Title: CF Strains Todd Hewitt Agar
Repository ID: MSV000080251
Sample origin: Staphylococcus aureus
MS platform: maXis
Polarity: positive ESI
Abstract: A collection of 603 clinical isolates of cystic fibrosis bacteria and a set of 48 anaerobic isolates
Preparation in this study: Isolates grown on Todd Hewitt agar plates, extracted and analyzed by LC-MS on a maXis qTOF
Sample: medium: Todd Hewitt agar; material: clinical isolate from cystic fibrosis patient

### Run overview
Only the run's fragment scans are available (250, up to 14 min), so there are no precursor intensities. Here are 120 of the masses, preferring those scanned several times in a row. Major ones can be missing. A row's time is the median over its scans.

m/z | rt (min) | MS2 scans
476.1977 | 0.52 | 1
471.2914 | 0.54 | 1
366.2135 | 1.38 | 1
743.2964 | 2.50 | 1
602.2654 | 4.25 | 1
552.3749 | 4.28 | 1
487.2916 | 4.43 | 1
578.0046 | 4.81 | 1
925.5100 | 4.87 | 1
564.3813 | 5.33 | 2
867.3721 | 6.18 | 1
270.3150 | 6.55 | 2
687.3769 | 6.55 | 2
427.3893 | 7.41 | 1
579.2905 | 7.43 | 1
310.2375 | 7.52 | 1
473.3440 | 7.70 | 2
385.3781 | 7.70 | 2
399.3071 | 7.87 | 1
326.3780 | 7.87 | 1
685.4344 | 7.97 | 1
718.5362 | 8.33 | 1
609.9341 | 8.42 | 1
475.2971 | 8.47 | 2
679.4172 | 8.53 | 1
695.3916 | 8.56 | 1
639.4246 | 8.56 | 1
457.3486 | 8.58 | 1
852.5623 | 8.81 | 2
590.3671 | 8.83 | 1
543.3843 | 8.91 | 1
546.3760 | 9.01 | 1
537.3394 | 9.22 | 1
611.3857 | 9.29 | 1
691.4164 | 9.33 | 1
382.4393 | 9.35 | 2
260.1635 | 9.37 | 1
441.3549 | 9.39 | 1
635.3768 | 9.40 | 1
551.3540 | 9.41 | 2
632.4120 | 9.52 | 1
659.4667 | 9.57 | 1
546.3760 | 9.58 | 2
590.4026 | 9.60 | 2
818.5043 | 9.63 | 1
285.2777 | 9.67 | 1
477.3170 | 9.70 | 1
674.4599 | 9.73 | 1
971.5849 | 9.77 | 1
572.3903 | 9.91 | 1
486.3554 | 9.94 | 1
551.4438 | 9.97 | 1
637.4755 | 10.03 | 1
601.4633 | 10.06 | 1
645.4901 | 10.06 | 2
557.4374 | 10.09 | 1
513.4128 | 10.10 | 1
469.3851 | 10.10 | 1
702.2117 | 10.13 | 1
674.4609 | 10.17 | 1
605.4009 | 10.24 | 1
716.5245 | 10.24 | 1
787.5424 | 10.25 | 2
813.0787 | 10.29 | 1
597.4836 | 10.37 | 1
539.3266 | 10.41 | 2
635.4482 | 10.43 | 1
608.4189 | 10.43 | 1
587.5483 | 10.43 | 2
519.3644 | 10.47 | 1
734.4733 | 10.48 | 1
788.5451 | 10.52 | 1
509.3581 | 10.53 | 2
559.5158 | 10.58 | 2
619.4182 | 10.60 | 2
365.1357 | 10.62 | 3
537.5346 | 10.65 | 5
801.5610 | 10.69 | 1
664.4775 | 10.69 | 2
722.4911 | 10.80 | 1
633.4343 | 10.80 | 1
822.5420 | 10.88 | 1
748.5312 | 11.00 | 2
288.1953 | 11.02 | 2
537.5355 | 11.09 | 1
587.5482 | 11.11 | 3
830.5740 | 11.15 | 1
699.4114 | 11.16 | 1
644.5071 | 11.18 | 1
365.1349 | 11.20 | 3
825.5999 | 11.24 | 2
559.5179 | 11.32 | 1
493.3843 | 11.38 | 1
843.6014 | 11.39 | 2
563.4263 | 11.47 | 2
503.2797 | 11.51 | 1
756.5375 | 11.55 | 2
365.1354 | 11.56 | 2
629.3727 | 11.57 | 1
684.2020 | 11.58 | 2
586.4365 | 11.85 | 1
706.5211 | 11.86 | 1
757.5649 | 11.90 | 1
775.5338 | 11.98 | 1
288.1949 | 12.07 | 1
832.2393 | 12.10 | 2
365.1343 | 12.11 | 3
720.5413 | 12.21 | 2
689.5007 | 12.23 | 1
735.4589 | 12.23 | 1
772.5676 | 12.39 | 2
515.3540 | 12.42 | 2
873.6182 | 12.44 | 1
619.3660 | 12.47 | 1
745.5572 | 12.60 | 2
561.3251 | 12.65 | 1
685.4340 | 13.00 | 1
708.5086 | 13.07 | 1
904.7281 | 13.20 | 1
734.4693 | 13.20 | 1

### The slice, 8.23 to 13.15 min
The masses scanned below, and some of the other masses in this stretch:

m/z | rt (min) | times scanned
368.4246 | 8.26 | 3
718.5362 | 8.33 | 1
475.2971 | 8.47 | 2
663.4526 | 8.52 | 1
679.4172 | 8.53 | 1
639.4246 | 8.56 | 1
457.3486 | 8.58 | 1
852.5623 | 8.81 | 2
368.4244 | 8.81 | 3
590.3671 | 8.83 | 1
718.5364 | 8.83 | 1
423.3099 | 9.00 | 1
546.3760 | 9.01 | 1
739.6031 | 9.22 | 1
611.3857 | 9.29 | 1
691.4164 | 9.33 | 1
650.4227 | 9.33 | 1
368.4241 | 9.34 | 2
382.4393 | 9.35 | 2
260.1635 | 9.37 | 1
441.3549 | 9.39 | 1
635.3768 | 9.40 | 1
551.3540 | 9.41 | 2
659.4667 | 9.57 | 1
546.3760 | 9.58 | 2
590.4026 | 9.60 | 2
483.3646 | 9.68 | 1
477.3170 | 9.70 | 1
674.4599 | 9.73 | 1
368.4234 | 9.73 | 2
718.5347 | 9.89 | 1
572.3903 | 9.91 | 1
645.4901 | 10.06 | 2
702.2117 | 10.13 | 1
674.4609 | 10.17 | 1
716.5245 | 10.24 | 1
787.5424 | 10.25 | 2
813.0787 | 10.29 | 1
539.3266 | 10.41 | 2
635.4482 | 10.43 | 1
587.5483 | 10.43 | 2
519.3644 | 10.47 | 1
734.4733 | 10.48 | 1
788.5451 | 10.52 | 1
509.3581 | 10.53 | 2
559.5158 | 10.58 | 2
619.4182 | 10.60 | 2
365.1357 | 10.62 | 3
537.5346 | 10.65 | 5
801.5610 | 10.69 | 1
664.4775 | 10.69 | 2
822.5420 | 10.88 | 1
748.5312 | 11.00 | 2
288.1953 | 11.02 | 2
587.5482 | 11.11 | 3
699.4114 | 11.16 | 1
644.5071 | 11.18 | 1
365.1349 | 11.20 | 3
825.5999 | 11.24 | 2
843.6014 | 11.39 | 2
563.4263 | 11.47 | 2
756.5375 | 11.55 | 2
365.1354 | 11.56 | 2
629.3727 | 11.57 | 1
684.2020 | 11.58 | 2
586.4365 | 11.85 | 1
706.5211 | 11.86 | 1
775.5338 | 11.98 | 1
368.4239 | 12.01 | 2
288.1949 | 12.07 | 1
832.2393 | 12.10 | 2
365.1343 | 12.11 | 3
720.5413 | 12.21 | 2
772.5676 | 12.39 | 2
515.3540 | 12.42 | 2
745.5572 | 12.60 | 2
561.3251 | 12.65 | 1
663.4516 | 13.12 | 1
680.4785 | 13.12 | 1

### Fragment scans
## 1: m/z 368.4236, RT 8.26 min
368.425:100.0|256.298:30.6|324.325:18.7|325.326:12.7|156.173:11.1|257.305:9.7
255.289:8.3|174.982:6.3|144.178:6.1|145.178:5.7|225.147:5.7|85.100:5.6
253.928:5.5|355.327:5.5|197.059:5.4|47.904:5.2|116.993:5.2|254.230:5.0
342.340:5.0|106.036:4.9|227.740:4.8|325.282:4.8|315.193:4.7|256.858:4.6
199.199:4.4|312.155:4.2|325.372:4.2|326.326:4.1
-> Ion C25H54N+, likely [M]+ of C25H54N; structure open.

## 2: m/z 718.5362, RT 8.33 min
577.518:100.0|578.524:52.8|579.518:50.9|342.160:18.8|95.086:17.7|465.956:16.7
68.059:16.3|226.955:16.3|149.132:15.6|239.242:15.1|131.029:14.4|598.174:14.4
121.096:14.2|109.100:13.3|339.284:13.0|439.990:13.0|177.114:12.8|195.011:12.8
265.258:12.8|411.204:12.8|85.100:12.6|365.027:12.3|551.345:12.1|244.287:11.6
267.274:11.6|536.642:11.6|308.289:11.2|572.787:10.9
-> Fragments are those of a phosphatidylethanolamine. Mass fits PE 34:1, C39H76NO8P, as [M+H]+. Sum composition; the individual chains are not resolved.
Fragment ions:
  85.100 C6H13+
  95.086 C7H11+
  109.100 C8H13+
  149.132 C11H17+
  577.518 C37H69O4+
  578.524 C33H73NO4P+

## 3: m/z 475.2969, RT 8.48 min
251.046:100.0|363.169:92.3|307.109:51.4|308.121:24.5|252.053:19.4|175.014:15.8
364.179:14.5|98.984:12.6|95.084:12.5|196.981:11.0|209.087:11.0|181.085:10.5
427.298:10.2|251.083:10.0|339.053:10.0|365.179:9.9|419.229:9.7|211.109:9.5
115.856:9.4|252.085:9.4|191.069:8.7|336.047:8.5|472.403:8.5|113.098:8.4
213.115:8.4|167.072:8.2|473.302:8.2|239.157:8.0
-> Ion C28H44O4P+, likely [M+H]+ of C28H43O4P; structure open. Class: Organic phosphoric acids and derivatives.
Structure candidates for C28H43O4P [M+H]+, most likely first:
  0.20 CC(C)(C)CC(C)(C)c1ccc(OP(=O)(O)Oc2ccc(C(C)(C)CC(C)(C)C)cc2)cc1
  0.17 bis(4-tert-butylphenyl) 2-ethylhexyl phosphate, CCCCC(CC)COP(=O)(Oc1ccc(C(C)(C)C)cc1)Oc1ccc(C(C)(C)C)cc1
  0.05 bis(4-octylphenyl) hydrogen phosphate, CCCCCCCCc1ccc(OP(=O)(O)Oc2ccc(CCCCCCCC)cc2)cc1
  0.05 bis(2,4-ditert-butylphenyl) hydrogen phosphate, CC(C)(C)c1ccc(OP(=O)(O)Oc2ccc(C(C)(C)C)cc2C(C)(C)C)c(C(C)(C)C)c1
  0.04 2-hexyldecyl diphenyl phosphate, CCCCCCCCC(CCCCCC)COP(=O)(Oc1ccccc1)Oc1ccccc1
  0.49 other
Fragment ions:
  95.084 C7H11+
  98.984 H4O4P+
  175.014 C6H8O4P+
  211.109 C8H20O4P+
  251.046 C12H12O4P+
  307.109 C16H20O4P+
  363.169 C20H28O4P+

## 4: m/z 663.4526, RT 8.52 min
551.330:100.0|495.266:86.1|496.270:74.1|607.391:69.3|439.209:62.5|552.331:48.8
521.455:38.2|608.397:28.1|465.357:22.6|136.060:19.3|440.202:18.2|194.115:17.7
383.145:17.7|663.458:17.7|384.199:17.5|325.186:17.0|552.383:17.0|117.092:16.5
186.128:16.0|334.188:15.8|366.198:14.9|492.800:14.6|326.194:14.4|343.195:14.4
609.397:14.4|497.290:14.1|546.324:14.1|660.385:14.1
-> Tentatively Tris(2,4-di-tert-butylphenyl)phosphate, CC(C)(C)c1ccc(OP(=O)(Oc2ccc(C(C)(C)C)cc2C(C)(C)C)Oc2ccc(C(C)(C)C)cc2C(C)(C)C)c(C(C)(C)C)c1 (C42H63O4P, [M+H]+).

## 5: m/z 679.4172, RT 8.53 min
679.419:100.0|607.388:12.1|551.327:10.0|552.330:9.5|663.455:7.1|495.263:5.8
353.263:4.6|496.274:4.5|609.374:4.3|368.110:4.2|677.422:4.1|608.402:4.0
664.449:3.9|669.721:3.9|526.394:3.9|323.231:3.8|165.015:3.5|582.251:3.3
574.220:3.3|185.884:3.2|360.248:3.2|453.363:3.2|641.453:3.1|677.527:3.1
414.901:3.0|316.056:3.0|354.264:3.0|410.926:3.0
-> Tentative composition C39H60NaO8+. This ion alone may not settle the call.

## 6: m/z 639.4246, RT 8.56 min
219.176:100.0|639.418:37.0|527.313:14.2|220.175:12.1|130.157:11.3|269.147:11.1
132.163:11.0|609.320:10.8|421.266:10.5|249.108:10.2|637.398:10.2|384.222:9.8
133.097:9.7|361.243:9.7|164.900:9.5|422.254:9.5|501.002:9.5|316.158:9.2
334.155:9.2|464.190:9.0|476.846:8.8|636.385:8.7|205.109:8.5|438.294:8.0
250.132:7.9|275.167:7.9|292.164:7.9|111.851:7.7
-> Tentative composition C39H59O7+. This ion alone may not settle the call.

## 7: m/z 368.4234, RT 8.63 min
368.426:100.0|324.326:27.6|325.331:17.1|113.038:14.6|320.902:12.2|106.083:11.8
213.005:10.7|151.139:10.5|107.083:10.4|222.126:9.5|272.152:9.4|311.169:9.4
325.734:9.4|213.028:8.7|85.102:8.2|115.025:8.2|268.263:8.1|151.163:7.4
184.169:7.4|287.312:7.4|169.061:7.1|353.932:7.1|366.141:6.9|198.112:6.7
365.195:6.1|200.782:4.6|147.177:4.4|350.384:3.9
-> Tentative composition C25H54N+. This scan alone may not settle the call.

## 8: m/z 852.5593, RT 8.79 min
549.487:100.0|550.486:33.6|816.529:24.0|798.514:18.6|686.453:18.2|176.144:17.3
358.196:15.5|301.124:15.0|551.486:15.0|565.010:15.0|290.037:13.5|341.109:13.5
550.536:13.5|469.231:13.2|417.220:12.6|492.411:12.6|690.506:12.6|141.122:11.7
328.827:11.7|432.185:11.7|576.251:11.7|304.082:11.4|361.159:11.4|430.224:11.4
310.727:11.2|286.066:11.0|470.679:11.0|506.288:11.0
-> Tentative composition C43H83NO13P+.
Fragment ions:
  176.144 C12H18N+
  301.124 C21H17O2+
  304.082 C15H14NO6+
  358.196 C14H33NO7P+
  506.288 C24H45NO8P+
  549.487 C35H65O4+
  686.453 C33H69NO11P+
  690.506 C37H73NO8P+
  798.514 C39H77NO13P+
  816.529 C43H79NO11P+

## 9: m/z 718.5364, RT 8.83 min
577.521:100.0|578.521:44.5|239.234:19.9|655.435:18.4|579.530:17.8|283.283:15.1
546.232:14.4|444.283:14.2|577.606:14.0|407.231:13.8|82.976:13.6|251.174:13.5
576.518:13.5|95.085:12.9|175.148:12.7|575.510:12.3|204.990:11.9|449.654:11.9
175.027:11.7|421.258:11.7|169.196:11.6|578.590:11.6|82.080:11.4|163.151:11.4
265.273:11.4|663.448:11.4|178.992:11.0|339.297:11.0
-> Fragments are those of a phosphatidylethanolamine. Mass fits PE 34:1, C39H76NO8P, as [M+H]+. Only the total of carbons and double bonds is known.
Fragment ions:
  95.085 C7H11+
  169.196 C12H25+
  175.148 C13H19+
  204.990 C6H6O6P+
  251.174 C12H28O3P+
  577.521 C37H69O4+
  578.590 C38H76NO2+
  579.530 C37H71O4+

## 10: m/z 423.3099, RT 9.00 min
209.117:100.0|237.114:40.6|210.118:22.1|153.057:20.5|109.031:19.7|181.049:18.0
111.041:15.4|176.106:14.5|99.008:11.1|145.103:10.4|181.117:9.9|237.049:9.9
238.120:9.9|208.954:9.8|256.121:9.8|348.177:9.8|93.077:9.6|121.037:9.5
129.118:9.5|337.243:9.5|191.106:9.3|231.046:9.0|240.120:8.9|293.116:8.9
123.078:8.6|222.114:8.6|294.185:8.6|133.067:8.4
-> Tentative composition C25H43O5+.

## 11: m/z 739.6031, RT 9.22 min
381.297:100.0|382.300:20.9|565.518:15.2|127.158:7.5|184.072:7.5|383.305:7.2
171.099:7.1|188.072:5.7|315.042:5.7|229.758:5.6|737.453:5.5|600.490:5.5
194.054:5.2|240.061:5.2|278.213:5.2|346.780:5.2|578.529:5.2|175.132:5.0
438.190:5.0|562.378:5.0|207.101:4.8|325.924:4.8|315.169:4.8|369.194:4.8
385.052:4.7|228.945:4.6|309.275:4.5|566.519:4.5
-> Composition C42H84NaO8+; not identified further. This scan alone may not settle the call.
Fragment ions:
  171.099 C7H16NaO3+
  175.132 C9H19O3+
  207.101 C12H15O3+
  309.275 C18H38NaO2+

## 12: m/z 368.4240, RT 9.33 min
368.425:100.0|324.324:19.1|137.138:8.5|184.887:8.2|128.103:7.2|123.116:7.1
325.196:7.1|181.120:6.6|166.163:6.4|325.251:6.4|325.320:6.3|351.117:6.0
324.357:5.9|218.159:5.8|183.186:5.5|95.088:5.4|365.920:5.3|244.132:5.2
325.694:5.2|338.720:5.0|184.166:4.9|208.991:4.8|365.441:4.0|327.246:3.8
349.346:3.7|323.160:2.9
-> Tentative composition C25H54N+. This scan alone may not settle the call.

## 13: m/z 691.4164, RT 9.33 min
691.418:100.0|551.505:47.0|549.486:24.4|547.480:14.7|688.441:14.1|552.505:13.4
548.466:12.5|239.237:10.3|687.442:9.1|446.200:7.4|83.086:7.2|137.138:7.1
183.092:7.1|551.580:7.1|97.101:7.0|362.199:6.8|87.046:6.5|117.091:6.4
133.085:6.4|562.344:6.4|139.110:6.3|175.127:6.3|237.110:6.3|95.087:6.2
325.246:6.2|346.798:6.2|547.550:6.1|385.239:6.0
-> Tentative composition C40H60NaO8+. This ion alone may not settle the call. Some main peaks are unassigned, so the spectrum may be mixed.

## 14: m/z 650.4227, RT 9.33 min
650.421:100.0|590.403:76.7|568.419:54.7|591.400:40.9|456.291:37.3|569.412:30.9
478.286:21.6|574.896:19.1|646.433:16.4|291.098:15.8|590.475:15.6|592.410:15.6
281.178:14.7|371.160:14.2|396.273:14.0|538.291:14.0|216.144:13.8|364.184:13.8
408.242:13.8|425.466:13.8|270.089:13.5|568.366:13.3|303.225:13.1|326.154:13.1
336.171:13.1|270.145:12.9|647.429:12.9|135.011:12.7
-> Precursor loses C2H4O2 to 590.403. No formula scored well. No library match.

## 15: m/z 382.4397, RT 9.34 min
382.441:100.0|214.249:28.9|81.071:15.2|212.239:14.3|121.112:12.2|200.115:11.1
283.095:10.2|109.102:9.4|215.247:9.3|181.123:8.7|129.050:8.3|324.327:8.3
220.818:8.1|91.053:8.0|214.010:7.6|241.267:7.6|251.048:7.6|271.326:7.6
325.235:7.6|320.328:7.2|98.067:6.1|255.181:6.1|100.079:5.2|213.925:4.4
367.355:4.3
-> Tentative composition C26H56N+.

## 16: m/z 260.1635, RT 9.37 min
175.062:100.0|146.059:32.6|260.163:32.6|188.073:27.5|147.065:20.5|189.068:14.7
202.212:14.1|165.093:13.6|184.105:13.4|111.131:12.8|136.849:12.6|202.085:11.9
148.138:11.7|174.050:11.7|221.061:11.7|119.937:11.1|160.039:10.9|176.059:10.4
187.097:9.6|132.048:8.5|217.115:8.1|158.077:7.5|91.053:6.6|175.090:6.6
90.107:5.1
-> Tentatively 2-heptyl-3-hydroxy-4(1H)-Quinolone, CCCCCCCc1nc2ccccc2c(O)c1O or a related isomer (C16H21NO2, [M+H]+).

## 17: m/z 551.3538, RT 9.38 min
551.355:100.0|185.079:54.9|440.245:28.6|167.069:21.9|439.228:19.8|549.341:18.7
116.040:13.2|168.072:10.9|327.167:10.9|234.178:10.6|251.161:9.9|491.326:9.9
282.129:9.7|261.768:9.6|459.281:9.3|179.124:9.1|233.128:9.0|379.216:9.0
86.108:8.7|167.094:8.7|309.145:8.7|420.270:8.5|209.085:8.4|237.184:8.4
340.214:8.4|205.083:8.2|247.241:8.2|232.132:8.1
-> Tentative composition C29H52NaO8+. This scan alone may not settle the call.

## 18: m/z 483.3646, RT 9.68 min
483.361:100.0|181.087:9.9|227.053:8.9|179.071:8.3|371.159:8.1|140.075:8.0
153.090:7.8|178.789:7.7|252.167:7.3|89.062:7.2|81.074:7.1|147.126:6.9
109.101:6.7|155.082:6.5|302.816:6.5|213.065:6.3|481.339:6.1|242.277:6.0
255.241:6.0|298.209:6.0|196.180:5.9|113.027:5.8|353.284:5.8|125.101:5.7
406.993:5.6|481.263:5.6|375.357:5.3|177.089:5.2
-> Tentative composition C26H52NaO6+. This ion alone may not settle the call.

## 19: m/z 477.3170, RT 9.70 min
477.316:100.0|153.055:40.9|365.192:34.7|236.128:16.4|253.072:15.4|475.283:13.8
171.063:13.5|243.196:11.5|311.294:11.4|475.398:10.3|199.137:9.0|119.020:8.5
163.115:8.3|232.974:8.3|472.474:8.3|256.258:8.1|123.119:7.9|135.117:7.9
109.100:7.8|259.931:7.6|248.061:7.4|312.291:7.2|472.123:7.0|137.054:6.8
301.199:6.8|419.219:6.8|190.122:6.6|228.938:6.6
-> Fragments with one fitting formula: 135.117 C10H15+. No formula scored well. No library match.

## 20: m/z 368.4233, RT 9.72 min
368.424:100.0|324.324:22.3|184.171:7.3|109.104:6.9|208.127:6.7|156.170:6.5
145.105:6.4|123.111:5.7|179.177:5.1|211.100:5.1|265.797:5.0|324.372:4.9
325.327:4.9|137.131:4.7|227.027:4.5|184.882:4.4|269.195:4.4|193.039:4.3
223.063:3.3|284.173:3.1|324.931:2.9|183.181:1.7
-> Tentative composition C25H54N+. This scan alone may not settle the call.

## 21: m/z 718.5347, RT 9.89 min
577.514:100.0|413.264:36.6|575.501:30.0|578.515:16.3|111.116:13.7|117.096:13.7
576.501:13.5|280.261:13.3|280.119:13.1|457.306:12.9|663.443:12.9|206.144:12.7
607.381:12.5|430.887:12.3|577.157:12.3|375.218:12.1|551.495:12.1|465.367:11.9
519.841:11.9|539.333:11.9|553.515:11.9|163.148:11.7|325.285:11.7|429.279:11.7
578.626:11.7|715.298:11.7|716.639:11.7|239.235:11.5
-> Level 3: PE 34:1 | C39H76NO8P | [M+H]+. Only the total of carbons and double bonds is known.
Fragment ions:
  111.116 C8H15+
  163.148 C12H19+
  239.235 C16H31O+
  280.119 C14H18NO5+
  280.261 C18H34NO+
  413.264 C19H42O7P+
  457.306 C25H46O5P+
  465.367 C25H54O5P+
  553.515 C35H69O4+
  575.501 C37H67O4+
  577.514 C37H69O4+

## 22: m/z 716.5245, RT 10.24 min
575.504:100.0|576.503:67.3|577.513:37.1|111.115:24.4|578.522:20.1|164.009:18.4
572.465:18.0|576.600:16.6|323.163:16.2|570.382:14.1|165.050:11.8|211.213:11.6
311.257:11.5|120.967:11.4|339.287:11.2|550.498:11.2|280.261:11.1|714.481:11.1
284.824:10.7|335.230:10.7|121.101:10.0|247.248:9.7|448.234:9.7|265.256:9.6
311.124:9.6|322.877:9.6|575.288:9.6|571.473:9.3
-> Lipid: PE 34:2 (C39H74NO8P, [M+H]+). Only the total of carbons and double bonds is known.
Fragment ions:
  120.967 C2H2O4P+
  121.101 C9H13+
  280.261 C18H34NO+
  311.124 C12H24O7P+
  311.257 C19H35O3+
  339.287 C21H39O3+
  571.473 C37H63O4+
  572.465 C36H62NO4+
  575.504 C37H67O4+

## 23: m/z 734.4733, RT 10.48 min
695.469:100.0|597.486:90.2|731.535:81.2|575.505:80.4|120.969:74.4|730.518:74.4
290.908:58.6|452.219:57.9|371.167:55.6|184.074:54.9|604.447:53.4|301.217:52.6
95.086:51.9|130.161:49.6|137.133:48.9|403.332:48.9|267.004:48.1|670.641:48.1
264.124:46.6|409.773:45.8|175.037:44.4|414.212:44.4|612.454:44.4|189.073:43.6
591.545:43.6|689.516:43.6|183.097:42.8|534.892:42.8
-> Formula only (level 4): ion C41H69NO8P+; adduct uncertain.
Fragment ions:
  95.086 C7H11+
  120.969 C2H2O4P+
  137.133 C10H17+
  264.124 C14H18NO4+
  267.004 C11H8O6P+
  301.217 C20H29O2+
  452.219 C23H35NO6P+
  597.486 C39H65O4+
  604.447 C36H63NO4P+

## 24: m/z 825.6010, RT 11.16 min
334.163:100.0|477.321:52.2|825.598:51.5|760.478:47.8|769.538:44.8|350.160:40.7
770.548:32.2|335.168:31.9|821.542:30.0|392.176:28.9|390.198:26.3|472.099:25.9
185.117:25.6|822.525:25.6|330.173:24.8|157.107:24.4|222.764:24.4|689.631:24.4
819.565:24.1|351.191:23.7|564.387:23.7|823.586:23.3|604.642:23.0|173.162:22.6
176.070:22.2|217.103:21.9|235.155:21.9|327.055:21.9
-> Precursor loses C4H8 to 769.538. No formula scored well. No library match.

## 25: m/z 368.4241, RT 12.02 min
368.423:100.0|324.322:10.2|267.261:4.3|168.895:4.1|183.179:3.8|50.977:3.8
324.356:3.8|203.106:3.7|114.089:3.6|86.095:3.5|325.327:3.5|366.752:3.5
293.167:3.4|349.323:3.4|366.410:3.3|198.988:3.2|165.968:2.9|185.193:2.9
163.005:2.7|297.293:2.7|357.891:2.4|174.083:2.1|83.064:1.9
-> Tentative composition C25H54N+. This scan alone may not settle the call.

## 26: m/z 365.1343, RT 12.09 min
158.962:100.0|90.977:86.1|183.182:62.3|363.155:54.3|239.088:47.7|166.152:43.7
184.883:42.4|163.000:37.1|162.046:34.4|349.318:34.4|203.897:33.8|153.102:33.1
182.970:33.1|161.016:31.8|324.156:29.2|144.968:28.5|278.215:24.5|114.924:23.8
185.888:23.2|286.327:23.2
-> Tentative composition C20H22NaO5+. This scan alone may not settle the call. Some main peaks are unassigned, so the spectrum may be mixed.

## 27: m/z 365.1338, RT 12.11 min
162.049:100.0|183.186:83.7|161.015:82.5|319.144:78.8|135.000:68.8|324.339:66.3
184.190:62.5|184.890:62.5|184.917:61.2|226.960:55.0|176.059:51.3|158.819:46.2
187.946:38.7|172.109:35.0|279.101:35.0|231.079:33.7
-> Tentative composition C20H22NaO5+. This scan alone may not settle the call. Some main peaks are unassigned, so the spectrum may be mixed.

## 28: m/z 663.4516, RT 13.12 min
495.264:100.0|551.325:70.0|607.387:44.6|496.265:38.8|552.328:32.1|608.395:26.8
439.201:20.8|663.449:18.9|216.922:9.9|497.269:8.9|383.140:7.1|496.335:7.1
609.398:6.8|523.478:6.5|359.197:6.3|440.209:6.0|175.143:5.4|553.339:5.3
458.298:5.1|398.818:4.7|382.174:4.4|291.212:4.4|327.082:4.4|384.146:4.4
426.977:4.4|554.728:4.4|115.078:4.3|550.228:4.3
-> Tentative: Tris(2,4-di-tert-butylphenyl)phosphate (C42H63O4P, [M+H]+), c1cc(OP(=O)(Oc2ccc(C(C)(C)C)cc2C(C)(C)C)Oc2ccc(C(C)(C)C)cc2C(C)(C)C)c(C(C)(C)C)cc1C(C)(C)C, or a close isomer. Compound class: Organic acids and derivatives / Organic phosphoric acids and derivatives.
Fragment ions:
  383.140 C22H24O4P+
  439.201 C26H32O4P+
  495.264 C30H40O4P+
  551.325 C34H48O4P+
  553.339 C34H50O4P+
  607.387 C38H56O4P+
  663.449 precursor

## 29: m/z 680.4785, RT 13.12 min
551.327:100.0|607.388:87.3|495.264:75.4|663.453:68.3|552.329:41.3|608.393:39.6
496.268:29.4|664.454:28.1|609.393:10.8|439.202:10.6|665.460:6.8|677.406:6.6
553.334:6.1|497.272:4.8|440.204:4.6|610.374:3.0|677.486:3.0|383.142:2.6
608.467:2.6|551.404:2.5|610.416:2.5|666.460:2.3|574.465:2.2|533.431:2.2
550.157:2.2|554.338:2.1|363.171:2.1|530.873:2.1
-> Appears at about the same time as scan 28, and the two masses fit one molecule, C42H63O4P, as [M+H]+ there and [M+NH4]+ here. [M+NH4]+ of C42H63O4P; probably Tris(2,4-di-tert-butylphenyl)phosphate, CC(C)(C)c1ccc(OP(=O)(Oc2ccc(C(C)(C)C)cc2C(C)(C)C)Oc2ccc(C(C)(C)C)cc2C(C)(C)C)c(C(C)(C)C)c1 or a near isomer. Class: Organic phosphoric acids and derivatives.
Structure candidates for C42H63O4P [M+NH4]+, most likely first:
  0.37 Tris(2,4-di-tert-butylphenyl)phosphate, CC(C)(C)c1ccc(OP(=O)(Oc2ccc(C(C)(C)C)cc2C(C)(C)C)Oc2ccc(C(C)(C)C)cc2C(C)(C)C)c(C(C)(C)C)c1
  0.63 other
Fragment ions:
  439.202 C26H32O4P+
  495.264 C30H40O4P+
  551.327 C34H48O4P+
  607.388 C38H56O4P+
  663.453 C42H64O4P+

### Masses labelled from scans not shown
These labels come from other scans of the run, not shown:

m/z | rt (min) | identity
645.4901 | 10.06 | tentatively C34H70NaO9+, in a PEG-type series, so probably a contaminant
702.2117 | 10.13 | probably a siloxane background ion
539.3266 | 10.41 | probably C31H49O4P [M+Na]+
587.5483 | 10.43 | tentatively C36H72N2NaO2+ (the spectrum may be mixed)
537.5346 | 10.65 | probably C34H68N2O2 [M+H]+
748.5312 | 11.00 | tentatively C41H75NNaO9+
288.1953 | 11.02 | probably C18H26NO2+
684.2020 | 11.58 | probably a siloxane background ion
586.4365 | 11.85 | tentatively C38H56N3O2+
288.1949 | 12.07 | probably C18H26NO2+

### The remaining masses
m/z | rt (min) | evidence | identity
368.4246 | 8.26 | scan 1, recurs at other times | probably C25H54N [M]+ (perhaps background, or a peak's tail)
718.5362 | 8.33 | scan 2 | PE 34:1, C39H76NO8P [M+H]+
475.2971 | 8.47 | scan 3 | probably C28H43O4P [M+H]+
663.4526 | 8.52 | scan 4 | tentatively Tris(2,4-di-tert-butylphenyl)phosphate, C42H63O4P [M+H]+, usually a lab contaminant
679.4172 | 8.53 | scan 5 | tentatively C39H60NaO8+
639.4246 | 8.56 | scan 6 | tentatively C39H59O7+
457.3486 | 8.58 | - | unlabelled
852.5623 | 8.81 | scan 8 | tentatively C43H83NO13P+
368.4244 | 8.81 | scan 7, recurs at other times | tentatively C25H54N+ (perhaps background, or a peak's tail)
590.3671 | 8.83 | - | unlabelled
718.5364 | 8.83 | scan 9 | PE 34:1, C39H76NO8P [M+H]+
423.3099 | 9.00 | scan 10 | tentatively C25H43O5+
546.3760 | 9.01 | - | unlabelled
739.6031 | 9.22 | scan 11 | probably C42H84NaO8+
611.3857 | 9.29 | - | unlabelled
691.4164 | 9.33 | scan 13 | tentatively C40H60NaO8+ (the spectrum may be mixed)
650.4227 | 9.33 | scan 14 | unlabelled
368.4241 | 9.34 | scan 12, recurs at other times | tentatively C25H54N+ (perhaps background, or a peak's tail)
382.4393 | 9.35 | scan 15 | tentatively C26H56N+
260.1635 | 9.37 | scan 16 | tentatively 2-heptyl-3-hydroxy-4(1H)-Quinolone or an isomer, C16H21NO2 [M+H]+
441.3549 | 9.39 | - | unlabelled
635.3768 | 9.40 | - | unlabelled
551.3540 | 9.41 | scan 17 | tentatively C29H52NaO8+
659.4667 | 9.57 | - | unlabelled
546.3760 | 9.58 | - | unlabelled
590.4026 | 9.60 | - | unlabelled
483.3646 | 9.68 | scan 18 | tentatively C26H52NaO6+
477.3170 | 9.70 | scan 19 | unlabelled
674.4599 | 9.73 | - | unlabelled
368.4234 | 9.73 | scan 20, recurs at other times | tentatively C25H54N+ (perhaps background, or a peak's tail)
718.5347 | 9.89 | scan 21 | PE 34:1, C39H76NO8P [M+H]+
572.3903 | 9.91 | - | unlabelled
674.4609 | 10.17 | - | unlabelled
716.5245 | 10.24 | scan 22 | PE 34:2, C39H74NO8P [M+H]+
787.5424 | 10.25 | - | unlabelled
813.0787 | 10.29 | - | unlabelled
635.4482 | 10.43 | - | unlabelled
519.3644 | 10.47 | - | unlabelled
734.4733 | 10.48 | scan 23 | C41H69NO8P+
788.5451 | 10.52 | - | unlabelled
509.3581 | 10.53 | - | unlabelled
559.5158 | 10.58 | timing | probably [M+Na]+ of the molecule that gives 537.5346 (C34H68N2O2)
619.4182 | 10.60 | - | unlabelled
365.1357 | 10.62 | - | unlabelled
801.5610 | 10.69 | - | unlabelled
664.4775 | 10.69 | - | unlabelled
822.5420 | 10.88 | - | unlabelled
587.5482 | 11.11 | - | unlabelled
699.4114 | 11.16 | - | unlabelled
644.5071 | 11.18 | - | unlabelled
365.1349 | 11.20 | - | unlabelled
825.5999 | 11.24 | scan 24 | unlabelled
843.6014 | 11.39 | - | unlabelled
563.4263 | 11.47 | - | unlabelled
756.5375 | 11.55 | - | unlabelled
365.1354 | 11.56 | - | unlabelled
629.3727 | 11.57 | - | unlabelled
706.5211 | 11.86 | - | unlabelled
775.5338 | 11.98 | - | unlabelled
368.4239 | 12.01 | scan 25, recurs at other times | tentatively C25H54N+ (perhaps background, or a peak's tail)
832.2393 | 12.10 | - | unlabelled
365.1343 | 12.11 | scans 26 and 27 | tentatively C20H22NaO5+ (the spectrum may be mixed)
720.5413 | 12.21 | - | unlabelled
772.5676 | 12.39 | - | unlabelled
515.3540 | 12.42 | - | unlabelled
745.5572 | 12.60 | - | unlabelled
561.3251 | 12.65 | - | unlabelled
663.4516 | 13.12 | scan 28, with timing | probably [M+H]+ of the molecule that gives 680.4785 (likely Tris(2,4-di-tert-butylphenyl)phosphate or an isomer), usually a lab contaminant
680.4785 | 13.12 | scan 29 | likely Tris(2,4-di-tert-butylphenyl)phosphate or an isomer, C42H63O4P [M+NH4]+, usually a lab contaminant

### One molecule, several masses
- At 10.65 min, 2 masses probably come from one molecule, C34H68N2O2: 537.5346 [M+H]+ and 559.5158 [M+Na]+.
- At 13.12 min, 2 masses probably come from one molecule, likely Tris(2,4-di-tert-butylphenyl)phosphate or an isomer (C42H63O4P), usually a lab contaminant: 680.4785 [M+NH4]+ and 663.4516 [M+H]+.